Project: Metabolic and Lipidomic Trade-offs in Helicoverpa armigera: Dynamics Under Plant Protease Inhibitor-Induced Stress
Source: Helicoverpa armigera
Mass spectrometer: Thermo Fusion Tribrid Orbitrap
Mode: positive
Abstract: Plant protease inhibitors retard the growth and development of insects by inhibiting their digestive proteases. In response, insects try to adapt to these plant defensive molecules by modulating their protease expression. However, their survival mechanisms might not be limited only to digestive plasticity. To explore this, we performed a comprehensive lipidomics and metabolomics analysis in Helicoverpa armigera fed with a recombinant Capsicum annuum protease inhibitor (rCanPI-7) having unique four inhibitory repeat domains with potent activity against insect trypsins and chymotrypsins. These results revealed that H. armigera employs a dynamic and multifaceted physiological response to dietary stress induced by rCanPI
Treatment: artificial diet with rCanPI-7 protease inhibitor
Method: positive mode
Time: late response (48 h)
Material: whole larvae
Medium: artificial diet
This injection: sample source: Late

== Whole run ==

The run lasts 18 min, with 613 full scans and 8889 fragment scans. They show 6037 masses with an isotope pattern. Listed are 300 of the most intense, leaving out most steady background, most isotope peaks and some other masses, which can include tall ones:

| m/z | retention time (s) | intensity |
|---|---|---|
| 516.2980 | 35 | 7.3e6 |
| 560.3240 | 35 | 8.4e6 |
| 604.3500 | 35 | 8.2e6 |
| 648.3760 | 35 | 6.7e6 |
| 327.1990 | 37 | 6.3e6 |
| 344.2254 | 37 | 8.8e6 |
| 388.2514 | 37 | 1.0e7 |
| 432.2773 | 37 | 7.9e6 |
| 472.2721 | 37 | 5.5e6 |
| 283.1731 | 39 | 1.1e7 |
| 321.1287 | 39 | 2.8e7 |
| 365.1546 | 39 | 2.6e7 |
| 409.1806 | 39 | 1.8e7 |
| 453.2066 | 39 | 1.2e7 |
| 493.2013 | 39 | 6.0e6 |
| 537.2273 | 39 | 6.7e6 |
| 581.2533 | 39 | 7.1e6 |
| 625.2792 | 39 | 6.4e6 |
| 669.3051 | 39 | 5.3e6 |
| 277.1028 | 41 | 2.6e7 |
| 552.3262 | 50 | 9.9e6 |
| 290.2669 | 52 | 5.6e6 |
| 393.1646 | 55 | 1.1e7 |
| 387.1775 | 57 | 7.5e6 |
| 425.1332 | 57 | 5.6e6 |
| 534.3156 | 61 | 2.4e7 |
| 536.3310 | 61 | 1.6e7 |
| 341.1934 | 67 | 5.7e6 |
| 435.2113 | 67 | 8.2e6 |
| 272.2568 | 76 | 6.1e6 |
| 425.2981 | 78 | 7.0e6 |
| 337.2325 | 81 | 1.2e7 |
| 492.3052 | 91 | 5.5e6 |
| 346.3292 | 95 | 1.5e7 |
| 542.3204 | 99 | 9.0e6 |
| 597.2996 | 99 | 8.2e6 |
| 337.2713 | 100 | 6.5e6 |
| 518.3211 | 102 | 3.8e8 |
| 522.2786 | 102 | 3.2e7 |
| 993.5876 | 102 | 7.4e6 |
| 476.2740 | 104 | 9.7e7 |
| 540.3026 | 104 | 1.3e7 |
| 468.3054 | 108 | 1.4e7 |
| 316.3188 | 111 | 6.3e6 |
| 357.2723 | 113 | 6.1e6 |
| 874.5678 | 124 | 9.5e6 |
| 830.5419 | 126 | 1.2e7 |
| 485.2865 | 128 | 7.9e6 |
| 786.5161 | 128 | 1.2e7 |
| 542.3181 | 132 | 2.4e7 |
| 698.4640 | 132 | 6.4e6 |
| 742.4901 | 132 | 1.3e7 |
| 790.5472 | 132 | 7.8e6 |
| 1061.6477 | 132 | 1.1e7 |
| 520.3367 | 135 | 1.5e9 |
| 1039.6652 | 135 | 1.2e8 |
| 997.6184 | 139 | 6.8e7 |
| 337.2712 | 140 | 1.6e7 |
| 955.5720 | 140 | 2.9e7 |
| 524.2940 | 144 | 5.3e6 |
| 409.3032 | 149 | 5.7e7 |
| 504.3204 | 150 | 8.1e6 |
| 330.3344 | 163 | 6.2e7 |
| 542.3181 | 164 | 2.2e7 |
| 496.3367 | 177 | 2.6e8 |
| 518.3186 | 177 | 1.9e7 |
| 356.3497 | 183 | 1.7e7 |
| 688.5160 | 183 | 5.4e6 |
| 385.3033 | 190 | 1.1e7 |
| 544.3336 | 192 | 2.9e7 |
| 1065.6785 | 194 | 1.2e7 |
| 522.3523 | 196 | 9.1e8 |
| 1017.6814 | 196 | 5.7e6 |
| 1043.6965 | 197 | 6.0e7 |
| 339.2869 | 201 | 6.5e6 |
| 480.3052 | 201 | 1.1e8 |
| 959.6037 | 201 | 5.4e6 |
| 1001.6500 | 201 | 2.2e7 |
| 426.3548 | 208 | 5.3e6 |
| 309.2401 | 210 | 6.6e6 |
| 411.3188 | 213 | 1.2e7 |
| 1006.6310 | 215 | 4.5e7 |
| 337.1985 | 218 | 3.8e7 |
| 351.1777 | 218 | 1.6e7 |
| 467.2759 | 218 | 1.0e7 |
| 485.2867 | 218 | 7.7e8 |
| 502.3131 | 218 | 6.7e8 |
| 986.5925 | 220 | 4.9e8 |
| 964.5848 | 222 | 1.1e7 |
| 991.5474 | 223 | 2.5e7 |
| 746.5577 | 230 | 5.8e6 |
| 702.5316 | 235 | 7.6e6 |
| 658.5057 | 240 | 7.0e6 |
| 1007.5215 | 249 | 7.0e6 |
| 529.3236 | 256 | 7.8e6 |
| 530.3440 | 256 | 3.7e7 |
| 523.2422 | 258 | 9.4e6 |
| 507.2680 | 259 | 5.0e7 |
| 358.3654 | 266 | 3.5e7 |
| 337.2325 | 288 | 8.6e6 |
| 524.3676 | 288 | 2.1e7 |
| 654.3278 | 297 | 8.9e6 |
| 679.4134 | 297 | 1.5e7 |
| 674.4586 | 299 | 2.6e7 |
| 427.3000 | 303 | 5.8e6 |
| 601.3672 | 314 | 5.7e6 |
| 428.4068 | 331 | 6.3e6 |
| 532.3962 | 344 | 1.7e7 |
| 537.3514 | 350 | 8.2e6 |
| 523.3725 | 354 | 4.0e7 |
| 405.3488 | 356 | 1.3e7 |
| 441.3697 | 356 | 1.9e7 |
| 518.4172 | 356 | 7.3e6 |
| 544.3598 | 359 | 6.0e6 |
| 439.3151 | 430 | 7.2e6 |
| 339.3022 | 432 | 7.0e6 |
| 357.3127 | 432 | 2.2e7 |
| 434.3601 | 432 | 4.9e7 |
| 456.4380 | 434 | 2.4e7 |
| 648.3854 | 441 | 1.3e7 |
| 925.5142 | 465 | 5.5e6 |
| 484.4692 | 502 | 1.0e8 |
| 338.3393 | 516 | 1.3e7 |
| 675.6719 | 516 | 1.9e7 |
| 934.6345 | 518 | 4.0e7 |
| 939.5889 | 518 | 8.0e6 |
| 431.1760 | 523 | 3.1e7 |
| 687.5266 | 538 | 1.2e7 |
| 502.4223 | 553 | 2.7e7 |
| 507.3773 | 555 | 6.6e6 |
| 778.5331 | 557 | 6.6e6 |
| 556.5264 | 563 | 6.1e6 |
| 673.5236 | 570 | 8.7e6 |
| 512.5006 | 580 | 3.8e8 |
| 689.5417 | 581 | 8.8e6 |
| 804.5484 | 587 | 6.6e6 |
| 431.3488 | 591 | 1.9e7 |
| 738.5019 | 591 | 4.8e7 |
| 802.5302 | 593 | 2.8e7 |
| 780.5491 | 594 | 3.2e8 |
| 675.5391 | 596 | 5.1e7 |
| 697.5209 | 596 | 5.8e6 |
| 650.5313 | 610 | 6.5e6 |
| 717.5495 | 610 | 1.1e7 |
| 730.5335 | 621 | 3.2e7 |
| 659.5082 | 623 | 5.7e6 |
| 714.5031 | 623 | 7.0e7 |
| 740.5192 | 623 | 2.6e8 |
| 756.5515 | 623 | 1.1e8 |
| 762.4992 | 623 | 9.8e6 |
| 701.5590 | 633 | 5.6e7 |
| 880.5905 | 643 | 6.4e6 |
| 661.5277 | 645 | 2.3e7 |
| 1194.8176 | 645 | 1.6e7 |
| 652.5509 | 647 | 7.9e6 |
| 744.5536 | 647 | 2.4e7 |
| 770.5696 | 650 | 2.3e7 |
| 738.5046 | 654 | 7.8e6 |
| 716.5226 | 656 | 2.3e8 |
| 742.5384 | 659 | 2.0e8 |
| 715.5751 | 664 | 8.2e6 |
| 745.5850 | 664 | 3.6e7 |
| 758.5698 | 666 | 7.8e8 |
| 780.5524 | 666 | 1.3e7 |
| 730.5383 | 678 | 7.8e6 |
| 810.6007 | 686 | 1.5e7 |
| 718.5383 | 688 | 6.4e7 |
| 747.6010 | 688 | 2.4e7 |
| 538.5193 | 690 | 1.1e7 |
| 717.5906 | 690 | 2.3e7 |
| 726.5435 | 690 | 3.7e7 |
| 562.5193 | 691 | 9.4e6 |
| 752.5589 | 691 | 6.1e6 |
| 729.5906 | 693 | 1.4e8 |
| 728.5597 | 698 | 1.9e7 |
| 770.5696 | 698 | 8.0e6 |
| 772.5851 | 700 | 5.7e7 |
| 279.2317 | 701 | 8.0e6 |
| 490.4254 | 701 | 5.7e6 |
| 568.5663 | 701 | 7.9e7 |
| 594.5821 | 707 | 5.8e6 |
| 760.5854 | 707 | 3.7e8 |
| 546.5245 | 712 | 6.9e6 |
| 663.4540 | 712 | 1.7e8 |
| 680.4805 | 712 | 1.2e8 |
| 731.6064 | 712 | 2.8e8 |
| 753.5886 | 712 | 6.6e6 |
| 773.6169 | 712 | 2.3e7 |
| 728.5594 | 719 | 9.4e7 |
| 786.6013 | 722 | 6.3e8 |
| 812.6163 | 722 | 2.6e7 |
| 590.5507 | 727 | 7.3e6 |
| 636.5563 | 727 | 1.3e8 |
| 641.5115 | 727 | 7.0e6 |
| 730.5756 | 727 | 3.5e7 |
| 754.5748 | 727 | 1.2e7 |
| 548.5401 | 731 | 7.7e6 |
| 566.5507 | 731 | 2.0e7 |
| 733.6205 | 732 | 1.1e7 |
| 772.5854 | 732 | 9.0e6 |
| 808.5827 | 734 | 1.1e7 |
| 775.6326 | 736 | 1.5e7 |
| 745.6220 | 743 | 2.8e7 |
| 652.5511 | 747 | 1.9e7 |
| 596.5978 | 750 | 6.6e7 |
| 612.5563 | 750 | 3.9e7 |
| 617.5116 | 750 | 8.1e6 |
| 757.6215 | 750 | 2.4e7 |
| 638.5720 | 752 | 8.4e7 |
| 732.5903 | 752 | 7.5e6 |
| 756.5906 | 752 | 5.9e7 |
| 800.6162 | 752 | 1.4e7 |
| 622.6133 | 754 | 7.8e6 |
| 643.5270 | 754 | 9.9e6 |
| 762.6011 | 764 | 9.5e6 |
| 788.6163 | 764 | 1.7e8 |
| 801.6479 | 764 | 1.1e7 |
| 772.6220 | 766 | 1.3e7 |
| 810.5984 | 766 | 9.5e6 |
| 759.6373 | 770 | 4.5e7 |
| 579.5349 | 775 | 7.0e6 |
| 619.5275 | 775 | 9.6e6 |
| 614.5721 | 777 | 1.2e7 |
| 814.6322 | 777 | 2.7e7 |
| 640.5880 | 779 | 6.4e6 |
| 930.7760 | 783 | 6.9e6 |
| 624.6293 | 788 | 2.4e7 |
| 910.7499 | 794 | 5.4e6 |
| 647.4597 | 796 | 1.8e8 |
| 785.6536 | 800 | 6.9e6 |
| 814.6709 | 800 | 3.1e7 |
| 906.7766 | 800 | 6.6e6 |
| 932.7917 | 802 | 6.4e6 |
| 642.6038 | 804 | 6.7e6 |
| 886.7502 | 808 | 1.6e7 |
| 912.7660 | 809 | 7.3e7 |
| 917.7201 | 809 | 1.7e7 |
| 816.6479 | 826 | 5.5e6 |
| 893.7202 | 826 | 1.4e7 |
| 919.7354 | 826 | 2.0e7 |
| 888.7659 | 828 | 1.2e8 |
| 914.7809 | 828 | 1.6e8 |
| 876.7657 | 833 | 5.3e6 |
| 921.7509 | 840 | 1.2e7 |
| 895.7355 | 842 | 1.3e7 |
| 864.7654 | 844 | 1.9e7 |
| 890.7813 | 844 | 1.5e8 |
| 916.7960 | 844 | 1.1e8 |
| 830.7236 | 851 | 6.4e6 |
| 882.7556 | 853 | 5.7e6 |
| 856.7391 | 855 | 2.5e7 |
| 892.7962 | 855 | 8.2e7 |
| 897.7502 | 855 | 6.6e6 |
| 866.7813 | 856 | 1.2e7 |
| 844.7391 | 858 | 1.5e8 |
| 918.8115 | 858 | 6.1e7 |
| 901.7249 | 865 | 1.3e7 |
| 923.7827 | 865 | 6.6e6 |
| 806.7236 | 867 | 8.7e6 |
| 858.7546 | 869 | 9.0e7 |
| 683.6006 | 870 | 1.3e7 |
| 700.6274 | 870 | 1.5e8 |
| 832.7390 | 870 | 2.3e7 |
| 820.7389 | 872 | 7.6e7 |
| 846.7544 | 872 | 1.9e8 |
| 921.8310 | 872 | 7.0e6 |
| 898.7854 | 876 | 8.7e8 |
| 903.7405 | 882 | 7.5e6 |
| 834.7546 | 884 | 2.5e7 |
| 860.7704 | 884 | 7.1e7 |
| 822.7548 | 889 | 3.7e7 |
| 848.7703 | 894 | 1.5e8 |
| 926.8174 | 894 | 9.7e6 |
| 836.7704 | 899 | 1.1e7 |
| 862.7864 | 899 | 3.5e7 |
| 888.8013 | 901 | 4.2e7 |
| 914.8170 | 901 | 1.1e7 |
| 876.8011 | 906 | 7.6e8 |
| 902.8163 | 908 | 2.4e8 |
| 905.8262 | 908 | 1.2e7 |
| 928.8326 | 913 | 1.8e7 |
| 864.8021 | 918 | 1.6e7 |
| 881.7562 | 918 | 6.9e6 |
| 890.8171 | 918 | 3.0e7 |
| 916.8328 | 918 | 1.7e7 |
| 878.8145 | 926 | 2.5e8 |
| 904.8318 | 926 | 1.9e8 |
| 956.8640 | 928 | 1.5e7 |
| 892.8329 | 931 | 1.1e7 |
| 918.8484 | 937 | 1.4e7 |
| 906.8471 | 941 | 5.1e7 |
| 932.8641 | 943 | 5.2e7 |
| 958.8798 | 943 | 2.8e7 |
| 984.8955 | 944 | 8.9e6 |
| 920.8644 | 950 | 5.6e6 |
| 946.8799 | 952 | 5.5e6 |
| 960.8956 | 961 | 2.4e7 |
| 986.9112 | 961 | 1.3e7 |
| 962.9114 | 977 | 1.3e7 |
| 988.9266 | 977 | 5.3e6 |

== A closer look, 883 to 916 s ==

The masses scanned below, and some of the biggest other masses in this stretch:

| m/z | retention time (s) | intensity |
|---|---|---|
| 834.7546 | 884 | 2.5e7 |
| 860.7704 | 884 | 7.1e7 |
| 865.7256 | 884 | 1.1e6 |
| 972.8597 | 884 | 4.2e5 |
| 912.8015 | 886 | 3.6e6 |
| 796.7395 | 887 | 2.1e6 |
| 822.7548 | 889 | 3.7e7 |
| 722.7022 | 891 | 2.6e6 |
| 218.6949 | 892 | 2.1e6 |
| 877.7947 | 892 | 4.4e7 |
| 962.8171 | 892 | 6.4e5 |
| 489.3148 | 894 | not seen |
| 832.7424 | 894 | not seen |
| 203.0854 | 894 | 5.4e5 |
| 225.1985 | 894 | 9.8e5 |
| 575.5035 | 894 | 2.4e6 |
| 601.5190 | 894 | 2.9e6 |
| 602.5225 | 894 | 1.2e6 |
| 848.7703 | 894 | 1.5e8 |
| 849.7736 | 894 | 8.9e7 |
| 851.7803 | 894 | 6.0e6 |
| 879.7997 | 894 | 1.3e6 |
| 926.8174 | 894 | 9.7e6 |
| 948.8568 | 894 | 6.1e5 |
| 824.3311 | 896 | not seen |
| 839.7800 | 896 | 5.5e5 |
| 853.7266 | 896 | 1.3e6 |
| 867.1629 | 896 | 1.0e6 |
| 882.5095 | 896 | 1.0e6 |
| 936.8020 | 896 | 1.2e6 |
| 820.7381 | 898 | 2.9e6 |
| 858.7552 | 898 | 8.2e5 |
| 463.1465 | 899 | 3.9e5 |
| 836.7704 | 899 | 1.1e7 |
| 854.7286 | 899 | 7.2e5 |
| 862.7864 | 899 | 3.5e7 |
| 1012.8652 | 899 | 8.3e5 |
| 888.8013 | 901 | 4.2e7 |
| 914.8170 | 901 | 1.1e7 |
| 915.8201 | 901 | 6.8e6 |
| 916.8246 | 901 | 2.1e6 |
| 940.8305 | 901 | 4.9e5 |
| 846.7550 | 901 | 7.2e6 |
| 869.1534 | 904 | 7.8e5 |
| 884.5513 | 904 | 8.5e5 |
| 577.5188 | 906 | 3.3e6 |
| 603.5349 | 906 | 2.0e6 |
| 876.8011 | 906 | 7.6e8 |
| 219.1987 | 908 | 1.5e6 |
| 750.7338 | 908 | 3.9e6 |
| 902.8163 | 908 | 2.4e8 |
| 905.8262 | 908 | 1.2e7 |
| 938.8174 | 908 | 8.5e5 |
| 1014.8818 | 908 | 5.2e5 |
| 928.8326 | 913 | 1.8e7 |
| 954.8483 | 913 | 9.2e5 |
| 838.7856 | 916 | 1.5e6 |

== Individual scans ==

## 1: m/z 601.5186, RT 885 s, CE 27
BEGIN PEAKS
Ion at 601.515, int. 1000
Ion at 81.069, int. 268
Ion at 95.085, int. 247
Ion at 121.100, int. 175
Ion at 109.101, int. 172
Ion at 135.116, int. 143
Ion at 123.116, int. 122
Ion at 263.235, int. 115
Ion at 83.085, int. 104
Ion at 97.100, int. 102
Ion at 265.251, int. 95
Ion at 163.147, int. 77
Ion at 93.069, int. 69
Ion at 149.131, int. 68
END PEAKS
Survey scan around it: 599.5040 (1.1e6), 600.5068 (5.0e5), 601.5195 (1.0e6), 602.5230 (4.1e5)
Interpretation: Likely formula C39H70O5 ([M+H-H2O]+, ion C39H69O4+). Estimated probability 0.93. Likely class: Glycerolipids.
Fragment ions: 81.069 C6H9+; 83.085 C6H11+; 93.069 C7H9+; 95.085 C7H11+; 97.100 C7H13+; 109.101 C8H13+; 121.100 C9H13+; 123.116 C9H15+; 135.116 C10H15+; 149.131 C11H17+; 163.147 C12H19+; 263.235 C18H31O+; 265.251 C18H33O+; 601.515 C39H69O4+ precursor

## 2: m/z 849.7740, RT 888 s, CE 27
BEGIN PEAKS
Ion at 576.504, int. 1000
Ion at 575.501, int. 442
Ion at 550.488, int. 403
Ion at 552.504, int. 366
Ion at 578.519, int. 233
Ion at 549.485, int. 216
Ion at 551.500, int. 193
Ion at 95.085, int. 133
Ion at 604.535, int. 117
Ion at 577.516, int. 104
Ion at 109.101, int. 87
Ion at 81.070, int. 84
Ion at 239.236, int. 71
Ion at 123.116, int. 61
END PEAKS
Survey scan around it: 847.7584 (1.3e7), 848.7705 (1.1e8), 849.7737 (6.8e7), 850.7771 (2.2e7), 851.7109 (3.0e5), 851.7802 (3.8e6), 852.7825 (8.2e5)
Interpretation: Ion formula C53H102NO6+; adduct and structure open. What was isolated is the M+1 isotope of that ion.

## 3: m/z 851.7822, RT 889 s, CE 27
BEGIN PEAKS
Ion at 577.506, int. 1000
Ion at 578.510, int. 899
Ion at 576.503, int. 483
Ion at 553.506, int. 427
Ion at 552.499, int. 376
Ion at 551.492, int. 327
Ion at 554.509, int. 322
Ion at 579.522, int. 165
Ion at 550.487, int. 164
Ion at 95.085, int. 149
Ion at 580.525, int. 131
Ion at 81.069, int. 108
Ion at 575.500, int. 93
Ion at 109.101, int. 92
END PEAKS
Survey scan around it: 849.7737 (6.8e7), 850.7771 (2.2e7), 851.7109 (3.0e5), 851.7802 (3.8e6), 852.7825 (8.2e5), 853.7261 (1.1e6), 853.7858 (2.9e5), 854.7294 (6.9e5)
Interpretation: Best ion formula, uncertain: C52H103N2O6+. This ion alone may not settle the call. Estimated probability 0.74.
Fragment ions: 81.069 C6H9+; 95.085 C7H11+; 109.101 C8H13+; 554.509 C34H68NO4+; 577.506 C36H67NO4+•; 578.510 C36H68NO4+; 580.525 C36H70NO4+

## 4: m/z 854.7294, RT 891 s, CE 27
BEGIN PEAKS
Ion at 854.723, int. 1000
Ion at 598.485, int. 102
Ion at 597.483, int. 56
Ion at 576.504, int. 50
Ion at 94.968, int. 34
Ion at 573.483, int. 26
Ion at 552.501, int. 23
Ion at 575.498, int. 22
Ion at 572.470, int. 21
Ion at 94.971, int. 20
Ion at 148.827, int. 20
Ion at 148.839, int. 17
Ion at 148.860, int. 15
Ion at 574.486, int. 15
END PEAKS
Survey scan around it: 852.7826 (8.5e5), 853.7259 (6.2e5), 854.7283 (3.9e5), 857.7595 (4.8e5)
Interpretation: Best ion formula, uncertain: C53H98NaO6+. What was isolated is the M+1 isotope of that ion.

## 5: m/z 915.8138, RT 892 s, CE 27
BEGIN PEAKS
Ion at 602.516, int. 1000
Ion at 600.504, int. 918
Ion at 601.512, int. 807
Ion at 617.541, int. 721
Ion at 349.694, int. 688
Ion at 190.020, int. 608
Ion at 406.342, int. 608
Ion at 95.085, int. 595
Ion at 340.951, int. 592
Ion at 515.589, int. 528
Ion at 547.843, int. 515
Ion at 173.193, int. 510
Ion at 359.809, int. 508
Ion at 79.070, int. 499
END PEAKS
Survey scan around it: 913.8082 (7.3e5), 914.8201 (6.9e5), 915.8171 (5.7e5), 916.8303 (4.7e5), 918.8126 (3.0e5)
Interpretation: Best ion formula, uncertain: C58H108NO6+. What was isolated is the M+1 isotope of that ion.

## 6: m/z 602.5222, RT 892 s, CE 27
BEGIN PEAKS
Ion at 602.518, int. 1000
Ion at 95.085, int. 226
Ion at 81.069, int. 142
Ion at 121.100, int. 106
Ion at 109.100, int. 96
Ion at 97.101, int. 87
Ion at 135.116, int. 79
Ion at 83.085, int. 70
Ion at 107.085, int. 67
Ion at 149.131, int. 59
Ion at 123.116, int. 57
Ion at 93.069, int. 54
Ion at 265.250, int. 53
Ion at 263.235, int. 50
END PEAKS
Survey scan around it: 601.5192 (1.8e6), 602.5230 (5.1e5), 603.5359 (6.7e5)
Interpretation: By mass alone: 149.131 C11H17+, 135.116 C10H15+, 123.116 C9H15+, 121.100 C9H13+, 109.100 C8H13+, 107.085 C8H11+, 97.101 C7H13+, 95.085 C7H11+, 93.069 C7H9+, 83.085 C6H11+, 81.069 C6H9+. No formula scored well. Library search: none.

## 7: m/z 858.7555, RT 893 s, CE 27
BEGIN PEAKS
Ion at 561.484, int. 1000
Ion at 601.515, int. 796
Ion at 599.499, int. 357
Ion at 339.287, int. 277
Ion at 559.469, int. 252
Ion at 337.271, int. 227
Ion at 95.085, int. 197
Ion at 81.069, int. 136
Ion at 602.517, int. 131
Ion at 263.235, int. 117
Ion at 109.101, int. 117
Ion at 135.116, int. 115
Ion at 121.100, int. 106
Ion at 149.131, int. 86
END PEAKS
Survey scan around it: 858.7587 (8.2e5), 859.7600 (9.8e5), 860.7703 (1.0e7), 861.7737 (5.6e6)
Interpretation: Level 3: TG 51:4 | C54H96O6 | [M+NH4]+.
Fragment ions: 81.069 C6H9+; 95.085 C7H11+; 109.101 C8H13+; 121.100 C9H13+; 135.116 C10H15+; 149.131 C11H17+; 263.235 C18H31O+; 337.271 C21H37O3+; 339.287 C21H39O3+; 559.469 C36H63O4+; 561.484 C36H65O4+; 599.499 C39H67O4+; 601.515 C39H69O4+

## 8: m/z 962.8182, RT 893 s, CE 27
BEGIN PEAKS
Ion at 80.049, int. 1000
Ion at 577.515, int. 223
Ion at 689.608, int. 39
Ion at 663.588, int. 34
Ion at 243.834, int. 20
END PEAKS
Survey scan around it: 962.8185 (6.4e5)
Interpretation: Best ion formula, uncertain: C60H109NNaO6+. This ion alone may not settle the call. Estimated probability 0.51.
Fragment ions: 80.049 C5H6N+

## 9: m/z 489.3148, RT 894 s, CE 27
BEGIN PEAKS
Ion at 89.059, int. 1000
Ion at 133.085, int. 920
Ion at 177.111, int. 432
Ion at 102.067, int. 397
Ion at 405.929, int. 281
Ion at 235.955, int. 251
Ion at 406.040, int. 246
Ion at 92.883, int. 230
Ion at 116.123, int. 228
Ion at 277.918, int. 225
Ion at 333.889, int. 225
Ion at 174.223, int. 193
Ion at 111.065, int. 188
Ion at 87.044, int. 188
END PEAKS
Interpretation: By mass alone: 89.059 C4H9O2+, 87.044 C4H7O2+. Commonly read as 89.059 (polyethylene glycol unit), though other structures fit. No formula scored well. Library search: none.

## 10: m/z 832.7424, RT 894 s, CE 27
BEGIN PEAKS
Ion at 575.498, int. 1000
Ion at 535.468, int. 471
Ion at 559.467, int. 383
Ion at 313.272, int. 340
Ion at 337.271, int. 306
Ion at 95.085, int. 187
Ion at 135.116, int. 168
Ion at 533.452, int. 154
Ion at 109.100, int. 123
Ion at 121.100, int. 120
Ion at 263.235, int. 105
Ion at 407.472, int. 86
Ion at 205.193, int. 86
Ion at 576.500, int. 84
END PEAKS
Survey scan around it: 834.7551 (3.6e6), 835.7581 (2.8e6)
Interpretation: triacylglycerol; TG 49:3; C52H94O6; [M+NH4]+.
Fragment ions: 95.085 C7H11+; 109.100 C8H13+; 121.100 C9H13+; 135.116 C10H15+; 205.193 C15H25+; 263.235 C18H31O+; 313.272 C19H37O3+; 337.271 C21H37O3+; 533.452 C34H61O4+; 535.468 C34H63O4+; 559.467 C36H63O4+; 575.498 C37H67O4+

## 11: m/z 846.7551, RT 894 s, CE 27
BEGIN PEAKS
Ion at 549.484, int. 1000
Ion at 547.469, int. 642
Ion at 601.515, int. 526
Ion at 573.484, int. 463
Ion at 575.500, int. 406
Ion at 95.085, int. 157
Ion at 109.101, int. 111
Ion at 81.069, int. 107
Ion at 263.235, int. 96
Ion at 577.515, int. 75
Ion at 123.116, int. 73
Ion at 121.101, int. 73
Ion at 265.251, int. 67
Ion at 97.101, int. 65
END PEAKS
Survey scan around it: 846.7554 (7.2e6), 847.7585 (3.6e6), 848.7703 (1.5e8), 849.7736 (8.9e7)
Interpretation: triacylglycerol; TG 50:3; C53H96O6; [M+NH4]+.
Fragment ions: 81.069 C6H9+; 95.085 C7H11+; 97.101 C7H13+; 109.101 C8H13+; 121.101 C9H13+; 123.116 C9H15+; 263.235 C18H31O+; 265.251 C18H33O+; 547.469 C35H63O4+; 549.484 C35H65O4+; 573.484 C37H65O4+; 575.500 C37H67O4+; 577.515 C37H69O4+; 601.515 C39H69O4+

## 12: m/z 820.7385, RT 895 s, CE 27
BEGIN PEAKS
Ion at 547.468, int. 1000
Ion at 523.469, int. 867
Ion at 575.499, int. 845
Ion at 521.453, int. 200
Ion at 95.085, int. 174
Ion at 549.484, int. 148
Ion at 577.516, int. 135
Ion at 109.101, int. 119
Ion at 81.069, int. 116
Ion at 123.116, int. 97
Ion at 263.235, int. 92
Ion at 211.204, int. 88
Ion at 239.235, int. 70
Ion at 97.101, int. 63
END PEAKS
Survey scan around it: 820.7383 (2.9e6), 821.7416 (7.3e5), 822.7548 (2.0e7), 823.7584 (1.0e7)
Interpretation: Level 3: TG 48:2 | C51H94O6 | [M+NH4]+.
Fragment ions: 81.069 C6H9+; 95.085 C7H11+; 97.101 C7H13+; 109.101 C8H13+; 123.116 C9H15+; 211.204 C14H27O+; 239.235 C16H31O+; 263.235 C18H31O+; 521.453 C33H61O4+; 523.469 C33H63O4+; 547.468 C35H63O4+; 549.484 C35H65O4+; 575.499 C37H67O4+; 577.516 C37H69O4+

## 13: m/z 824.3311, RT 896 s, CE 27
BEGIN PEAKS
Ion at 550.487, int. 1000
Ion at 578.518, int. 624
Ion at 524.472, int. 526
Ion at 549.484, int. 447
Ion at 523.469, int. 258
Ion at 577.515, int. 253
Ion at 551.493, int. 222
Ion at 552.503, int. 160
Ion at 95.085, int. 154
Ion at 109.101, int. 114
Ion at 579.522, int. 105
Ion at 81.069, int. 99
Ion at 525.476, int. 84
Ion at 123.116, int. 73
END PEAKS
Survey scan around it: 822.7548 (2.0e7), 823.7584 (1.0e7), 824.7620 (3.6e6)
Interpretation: By mass alone: 123.116 C9H15+, 109.101 C8H13+, 95.085 C7H11+, 81.069 C6H9+. No formula scored well. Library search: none.

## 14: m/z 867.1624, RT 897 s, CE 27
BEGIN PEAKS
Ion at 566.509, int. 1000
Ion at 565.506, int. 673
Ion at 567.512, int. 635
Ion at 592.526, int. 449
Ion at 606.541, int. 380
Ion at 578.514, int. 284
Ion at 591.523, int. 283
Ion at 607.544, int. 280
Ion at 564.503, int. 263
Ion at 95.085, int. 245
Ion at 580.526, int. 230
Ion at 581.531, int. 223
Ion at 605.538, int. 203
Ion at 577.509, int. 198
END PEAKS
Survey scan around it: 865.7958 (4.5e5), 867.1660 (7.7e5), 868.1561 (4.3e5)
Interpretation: By mass alone: 95.085 C7H11+. No formula scored well. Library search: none.

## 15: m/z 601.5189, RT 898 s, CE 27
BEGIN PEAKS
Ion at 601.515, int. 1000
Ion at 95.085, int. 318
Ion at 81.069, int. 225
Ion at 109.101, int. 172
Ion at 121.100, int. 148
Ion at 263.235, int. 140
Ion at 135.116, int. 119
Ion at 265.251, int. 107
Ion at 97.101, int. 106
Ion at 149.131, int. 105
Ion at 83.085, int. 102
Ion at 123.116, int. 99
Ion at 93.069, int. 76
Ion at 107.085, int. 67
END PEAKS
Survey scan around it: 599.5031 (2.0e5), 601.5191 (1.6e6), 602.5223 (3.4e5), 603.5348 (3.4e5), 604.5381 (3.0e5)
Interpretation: Likely formula C39H70O5 ([M+H-H2O]+, ion C39H69O4+). Estimated probability 0.94. Likely class: Glycerolipids.
Fragment ions: 81.069 C6H9+; 83.085 C6H11+; 93.069 C7H9+; 95.085 C7H11+; 97.101 C7H13+; 107.085 C8H11+; 109.101 C8H13+; 121.100 C9H13+; 123.116 C9H15+; 135.116 C10H15+; 149.131 C11H17+; 263.235 C18H31O+; 265.251 C18H33O+; 601.515 C39H69O4+ precursor

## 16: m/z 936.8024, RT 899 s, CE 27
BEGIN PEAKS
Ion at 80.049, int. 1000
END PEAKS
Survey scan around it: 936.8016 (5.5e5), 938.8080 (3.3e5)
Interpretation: Ion formula C58H107NNaO6+; adduct and structure open. This ion alone may not settle the call. Estimated probability 0.98.
Fragment ions: 80.049 C5H6N+

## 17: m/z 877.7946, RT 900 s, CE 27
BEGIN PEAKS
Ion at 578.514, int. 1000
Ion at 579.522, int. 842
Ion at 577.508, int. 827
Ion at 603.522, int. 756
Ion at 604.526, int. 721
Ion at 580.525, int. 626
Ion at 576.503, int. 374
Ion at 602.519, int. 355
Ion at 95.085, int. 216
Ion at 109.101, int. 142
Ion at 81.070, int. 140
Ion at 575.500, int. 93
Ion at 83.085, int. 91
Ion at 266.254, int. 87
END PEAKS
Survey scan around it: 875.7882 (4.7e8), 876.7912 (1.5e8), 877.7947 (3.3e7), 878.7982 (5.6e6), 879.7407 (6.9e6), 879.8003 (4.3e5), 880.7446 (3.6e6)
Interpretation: Ion formula C54H105N2O6+; adduct and structure open. This ion alone may not settle the call. Estimated probability 0.94.
Fragment ions: 81.070 C6H9+; 83.085 C6H11+; 95.085 C7H11+; 109.101 C8H13+; 575.500 C37H67O4+; 578.514 C36H68NO4+; 580.525 C36H70NO4+; 603.522 C38H69NO4+•; 604.526 C38H70NO4+

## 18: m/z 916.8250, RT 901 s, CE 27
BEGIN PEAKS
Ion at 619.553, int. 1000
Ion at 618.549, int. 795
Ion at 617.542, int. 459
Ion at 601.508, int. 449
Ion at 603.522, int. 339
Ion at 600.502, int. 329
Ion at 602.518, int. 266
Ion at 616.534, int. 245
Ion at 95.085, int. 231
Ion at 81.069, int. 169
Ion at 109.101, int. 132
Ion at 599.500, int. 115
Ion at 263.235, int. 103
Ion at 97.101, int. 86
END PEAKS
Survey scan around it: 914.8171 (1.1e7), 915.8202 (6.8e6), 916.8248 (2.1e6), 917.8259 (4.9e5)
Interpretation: Ion formula C58H108NO6+; adduct and structure open. What was isolated is the M+2 isotope of that ion.

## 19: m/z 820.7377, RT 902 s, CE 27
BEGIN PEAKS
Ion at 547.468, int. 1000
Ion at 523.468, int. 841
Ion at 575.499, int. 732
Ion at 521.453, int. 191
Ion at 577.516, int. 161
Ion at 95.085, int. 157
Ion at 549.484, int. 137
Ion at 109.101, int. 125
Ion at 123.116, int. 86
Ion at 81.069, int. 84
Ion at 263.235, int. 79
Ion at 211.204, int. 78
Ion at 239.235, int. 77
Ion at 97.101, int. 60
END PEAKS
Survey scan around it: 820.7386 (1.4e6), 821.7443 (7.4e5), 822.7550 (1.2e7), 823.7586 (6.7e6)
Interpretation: Level 3: TG 48:2 | C51H94O6 | [M+NH4]+.
Fragment ions: 81.069 C6H9+; 95.085 C7H11+; 97.101 C7H13+; 109.101 C8H13+; 123.116 C9H15+; 211.204 C14H27O+; 239.235 C16H31O+; 263.235 C18H31O+; 521.453 C33H61O4+; 523.468 C33H63O4+; 547.468 C35H63O4+; 549.484 C35H65O4+; 575.499 C37H67O4+; 577.516 C37H69O4+

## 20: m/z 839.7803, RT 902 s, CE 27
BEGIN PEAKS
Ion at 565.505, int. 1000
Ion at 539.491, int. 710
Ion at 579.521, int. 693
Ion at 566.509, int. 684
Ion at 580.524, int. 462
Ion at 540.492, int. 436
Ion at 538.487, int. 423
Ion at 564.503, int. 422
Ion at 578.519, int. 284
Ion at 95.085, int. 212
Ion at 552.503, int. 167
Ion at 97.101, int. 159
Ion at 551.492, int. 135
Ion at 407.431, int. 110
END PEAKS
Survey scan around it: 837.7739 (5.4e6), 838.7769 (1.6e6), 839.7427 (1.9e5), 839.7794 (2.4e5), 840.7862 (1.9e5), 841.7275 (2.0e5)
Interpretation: Best ion formula, uncertain: C51H103N2O6+. This ion alone may not settle the call. Estimated probability 0.89.
Fragment ions: 95.085 C7H11+; 97.101 C7H13+; 407.431 C27H55N2+; 566.509 C35H68NO4+; 580.524 C36H70NO4+

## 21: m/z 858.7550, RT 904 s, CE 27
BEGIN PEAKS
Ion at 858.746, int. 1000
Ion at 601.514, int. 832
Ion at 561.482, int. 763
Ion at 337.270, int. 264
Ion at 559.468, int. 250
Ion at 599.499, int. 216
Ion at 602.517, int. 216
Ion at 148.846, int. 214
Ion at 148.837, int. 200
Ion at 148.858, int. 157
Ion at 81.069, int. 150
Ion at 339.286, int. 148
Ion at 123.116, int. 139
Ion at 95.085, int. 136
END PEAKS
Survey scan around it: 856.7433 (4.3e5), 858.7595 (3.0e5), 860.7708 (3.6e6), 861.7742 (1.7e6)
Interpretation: Level 3: TG 51:4 | C54H96O6 | [M+NH4]+. Sum composition; the individual chains are not resolved.
Fragment ions: 81.069 C6H9+; 95.085 C7H11+; 123.116 C9H15+; 337.270 C21H37O3+; 339.286 C21H39O3+; 559.468 C36H63O4+; 561.482 C36H65O4+; 599.499 C39H67O4+; 601.514 C39H69O4+; 858.746 C54H100NO6+ precursor

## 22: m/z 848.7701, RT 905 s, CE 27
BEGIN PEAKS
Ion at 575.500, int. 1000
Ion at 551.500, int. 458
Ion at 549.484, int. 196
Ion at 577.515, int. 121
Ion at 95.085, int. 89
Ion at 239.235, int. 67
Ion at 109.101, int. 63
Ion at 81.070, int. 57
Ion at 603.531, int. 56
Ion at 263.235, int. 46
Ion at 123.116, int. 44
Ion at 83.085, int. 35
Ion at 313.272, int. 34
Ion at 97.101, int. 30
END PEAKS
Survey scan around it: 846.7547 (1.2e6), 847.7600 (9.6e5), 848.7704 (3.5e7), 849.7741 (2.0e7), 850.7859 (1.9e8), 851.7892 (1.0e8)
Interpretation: [M+NH4]+ of TG 50:2, C53H98O6 (rule-based lipid annotation).
Fragment ions: 81.070 C6H9+; 95.085 C7H11+; 109.101 C8H13+; 123.116 C9H15+; 239.235 C16H31O+; 263.235 C18H31O+; 549.484 C35H65O4+; 551.500 C35H67O4+; 575.500 C37H67O4+; 577.515 C37H69O4+; 603.531 C39H71O4+

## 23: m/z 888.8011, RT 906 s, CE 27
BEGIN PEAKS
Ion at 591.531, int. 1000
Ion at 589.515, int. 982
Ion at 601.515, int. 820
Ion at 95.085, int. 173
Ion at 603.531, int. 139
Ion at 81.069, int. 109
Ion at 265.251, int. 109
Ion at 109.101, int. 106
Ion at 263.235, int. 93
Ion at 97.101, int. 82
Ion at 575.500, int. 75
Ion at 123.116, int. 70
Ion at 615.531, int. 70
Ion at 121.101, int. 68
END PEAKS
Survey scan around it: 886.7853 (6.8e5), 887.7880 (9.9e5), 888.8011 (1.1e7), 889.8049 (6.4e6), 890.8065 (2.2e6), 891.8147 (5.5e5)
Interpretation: triacylglycerol; TG 53:3; C56H102O6; [M+NH4]+. Only the total of carbons and double bonds is known.
Fragment ions: 81.069 C6H9+; 95.085 C7H11+; 97.101 C7H13+; 109.101 C8H13+; 121.101 C9H13+; 123.116 C9H15+; 263.235 C18H31O+; 265.251 C18H33O+; 575.500 C37H67O4+; 589.515 C38H69O4+; 591.531 C38H71O4+; 601.515 C39H69O4+; 603.531 C39H71O4+; 615.531 C40H71O4+

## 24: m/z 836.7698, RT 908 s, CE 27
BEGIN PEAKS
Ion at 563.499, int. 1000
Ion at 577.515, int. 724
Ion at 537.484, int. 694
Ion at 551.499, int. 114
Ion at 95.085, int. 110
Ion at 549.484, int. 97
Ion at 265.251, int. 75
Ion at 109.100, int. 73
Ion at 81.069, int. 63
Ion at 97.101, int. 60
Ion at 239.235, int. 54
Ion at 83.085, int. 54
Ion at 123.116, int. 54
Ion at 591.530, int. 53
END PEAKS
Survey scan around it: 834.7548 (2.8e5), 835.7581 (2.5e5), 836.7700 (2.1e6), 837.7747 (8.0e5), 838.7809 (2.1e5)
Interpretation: Lipid: TG 49:1 (C52H98O6, [M+NH4]+).
Fragment ions: 81.069 C6H9+; 83.085 C6H11+; 95.085 C7H11+; 97.101 C7H13+; 109.100 C8H13+; 123.116 C9H15+; 239.235 C16H31O+; 265.251 C18H33O+; 537.484 C34H65O4+; 549.484 C35H65O4+; 551.499 C35H67O4+; 563.499 C36H67O4+; 577.515 C37H69O4+; 591.530 C38H71O4+

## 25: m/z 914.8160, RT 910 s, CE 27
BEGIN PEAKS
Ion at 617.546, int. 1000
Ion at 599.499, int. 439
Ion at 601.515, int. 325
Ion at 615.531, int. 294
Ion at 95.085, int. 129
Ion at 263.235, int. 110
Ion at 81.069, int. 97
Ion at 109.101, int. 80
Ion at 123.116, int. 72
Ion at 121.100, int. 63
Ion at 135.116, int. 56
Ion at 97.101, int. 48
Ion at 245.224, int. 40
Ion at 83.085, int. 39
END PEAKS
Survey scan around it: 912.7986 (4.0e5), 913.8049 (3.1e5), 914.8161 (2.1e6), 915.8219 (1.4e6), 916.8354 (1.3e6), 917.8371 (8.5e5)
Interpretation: [M+NH4]+ of TG 55:4, C58H104O6 (rule-based lipid annotation). Sum composition; the individual chains are not resolved.
Fragment ions: 81.069 C6H9+; 95.085 C7H11+; 97.101 C7H13+; 109.101 C8H13+; 121.100 C9H13+; 123.116 C9H15+; 135.116 C10H15+; 245.224 C18H29+; 263.235 C18H31O+; 599.499 C39H67O4+; 601.515 C39H69O4+; 615.531 C40H71O4+; 617.546 C40H73O4+

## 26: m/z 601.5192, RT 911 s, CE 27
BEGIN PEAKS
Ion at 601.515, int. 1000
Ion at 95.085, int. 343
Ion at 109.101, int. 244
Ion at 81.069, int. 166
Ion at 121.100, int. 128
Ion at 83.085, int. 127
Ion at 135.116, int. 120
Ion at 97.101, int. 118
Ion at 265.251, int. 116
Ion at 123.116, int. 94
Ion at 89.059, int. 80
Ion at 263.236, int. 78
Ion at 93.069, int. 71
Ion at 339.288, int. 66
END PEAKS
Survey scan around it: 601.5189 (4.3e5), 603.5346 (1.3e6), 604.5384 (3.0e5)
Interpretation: Likely formula C39H70O5 ([M+H-H2O]+, ion C39H69O4+). Estimated probability 0.91. Likely class: Glycerolipids.
Fragment ions: 81.069 C6H9+; 83.085 C6H11+; 93.069 C7H9+; 95.085 C7H11+; 97.101 C7H13+; 109.101 C8H13+; 121.100 C9H13+; 123.116 C9H15+; 135.116 C10H15+; 263.236 C18H31O+; 265.251 C18H33O+; 339.288 C21H39O3+; 601.515 C39H69O4+ precursor

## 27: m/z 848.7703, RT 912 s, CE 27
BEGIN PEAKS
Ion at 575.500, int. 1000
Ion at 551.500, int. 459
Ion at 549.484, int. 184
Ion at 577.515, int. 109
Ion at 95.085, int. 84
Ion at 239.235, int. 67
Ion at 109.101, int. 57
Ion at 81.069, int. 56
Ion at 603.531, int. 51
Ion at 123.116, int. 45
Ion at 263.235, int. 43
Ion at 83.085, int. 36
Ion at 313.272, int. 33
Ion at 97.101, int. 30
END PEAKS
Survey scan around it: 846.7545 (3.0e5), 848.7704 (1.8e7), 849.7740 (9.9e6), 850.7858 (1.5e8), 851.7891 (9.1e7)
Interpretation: [M+NH4]+ of TG 50:2, C53H98O6 (rule-based lipid annotation). Sum composition; the individual chains are not resolved.
Fragment ions: 81.069 C6H9+; 95.085 C7H11+; 109.101 C8H13+; 123.116 C9H15+; 239.235 C16H31O+; 263.235 C18H31O+; 549.484 C35H65O4+; 551.500 C35H67O4+; 575.500 C37H67O4+; 577.515 C37H69O4+; 603.531 C39H71O4+

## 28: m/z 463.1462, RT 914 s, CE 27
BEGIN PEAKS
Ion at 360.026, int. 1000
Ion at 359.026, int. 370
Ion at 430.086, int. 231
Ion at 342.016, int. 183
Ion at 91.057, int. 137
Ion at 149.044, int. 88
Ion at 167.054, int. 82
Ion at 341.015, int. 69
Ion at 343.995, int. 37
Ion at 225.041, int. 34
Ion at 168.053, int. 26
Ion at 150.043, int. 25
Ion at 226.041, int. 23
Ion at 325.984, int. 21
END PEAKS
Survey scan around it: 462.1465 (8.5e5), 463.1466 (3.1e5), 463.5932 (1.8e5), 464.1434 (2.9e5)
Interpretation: Likely siloxane background ion. Estimated probability 0.95.

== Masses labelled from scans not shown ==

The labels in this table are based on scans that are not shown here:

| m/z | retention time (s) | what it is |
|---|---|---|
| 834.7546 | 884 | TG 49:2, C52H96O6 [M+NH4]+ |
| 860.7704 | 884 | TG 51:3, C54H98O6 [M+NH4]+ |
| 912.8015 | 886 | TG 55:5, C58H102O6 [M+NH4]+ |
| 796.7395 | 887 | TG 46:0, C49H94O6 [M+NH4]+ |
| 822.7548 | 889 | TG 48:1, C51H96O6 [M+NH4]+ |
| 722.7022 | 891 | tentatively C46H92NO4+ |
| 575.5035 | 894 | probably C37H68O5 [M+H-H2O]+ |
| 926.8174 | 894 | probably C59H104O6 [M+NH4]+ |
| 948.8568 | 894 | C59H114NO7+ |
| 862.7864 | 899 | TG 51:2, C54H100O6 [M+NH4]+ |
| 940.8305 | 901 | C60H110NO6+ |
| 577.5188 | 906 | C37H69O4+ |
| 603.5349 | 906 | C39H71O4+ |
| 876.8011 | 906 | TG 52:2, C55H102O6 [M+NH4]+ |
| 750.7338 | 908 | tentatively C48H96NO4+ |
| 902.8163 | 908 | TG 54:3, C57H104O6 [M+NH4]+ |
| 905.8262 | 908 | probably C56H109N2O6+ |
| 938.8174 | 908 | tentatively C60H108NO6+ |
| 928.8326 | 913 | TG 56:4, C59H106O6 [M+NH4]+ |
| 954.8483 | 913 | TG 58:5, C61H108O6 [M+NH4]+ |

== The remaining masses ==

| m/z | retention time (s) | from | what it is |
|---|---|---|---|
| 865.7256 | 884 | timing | probably [M+Na]+ of the molecule that gives 860.7704 (TG 51:3) |
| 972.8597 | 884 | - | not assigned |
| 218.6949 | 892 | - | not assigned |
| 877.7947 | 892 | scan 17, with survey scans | probably an isotope peak of 874.7861, and not the ion that its scan alone suggests |
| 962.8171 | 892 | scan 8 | tentatively C60H109NNaO6+ |
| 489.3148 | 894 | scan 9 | not assigned |
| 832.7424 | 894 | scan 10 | TG 49:3, C52H94O6 [M+NH4]+ (not in the survey scan, so doubtful) |
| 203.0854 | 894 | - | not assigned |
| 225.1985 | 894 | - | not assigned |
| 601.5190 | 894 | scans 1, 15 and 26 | probably C39H70O5 [M+H-H2O]+ |
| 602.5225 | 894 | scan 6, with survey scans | probably an isotope peak of 601.5190 |
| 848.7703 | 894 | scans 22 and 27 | TG 50:2, C53H98O6 [M+NH4]+ |
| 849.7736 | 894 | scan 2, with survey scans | probably an isotope peak of 848.7703 |
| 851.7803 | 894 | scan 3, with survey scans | probably an isotope peak of 848.7703, and not the ion that its scan alone suggests |
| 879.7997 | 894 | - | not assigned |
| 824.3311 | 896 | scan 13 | not assigned |
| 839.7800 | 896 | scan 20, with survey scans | probably an isotope peak of 836.7704, and not the ion that its scan alone suggests |
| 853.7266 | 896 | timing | probably [M+Na]+ of the molecule that gives 848.7703 (TG 50:2) |
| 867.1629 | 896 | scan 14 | not assigned |
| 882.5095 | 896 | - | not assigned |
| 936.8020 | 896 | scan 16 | probably C58H107NNaO6+ |
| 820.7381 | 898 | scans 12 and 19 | TG 48:2, C51H94O6 [M+NH4]+ |
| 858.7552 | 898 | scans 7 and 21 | TG 51:4, C54H96O6 [M+NH4]+ |
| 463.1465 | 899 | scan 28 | probably a siloxane background ion |
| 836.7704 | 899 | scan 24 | TG 49:1, C52H98O6 [M+NH4]+ |
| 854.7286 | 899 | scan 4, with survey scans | probably an isotope peak of 853.7266 |
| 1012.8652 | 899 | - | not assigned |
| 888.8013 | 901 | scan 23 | TG 53:3, C56H102O6 [M+NH4]+ |
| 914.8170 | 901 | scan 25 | TG 55:4, C58H104O6 [M+NH4]+ |
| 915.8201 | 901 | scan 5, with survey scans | probably an isotope peak of 914.8170 |
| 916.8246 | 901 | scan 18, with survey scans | probably an isotope peak of 914.8170 |
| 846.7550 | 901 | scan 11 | TG 50:3, C53H96O6 [M+NH4]+ |
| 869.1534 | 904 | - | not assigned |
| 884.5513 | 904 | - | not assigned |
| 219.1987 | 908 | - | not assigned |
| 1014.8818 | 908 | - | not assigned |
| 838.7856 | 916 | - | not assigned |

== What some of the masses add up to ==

- At 884 s, 2 masses probably come from one molecule, TG 51:3 (C54H98O6): 860.7704 [M+NH4]+ and 865.7256 [M+Na]+.
- At 894 s, 2 masses probably come from one molecule, TG 50:2 (C53H98O6): 848.7703 [M+NH4]+ and 853.7266 [M+Na]+.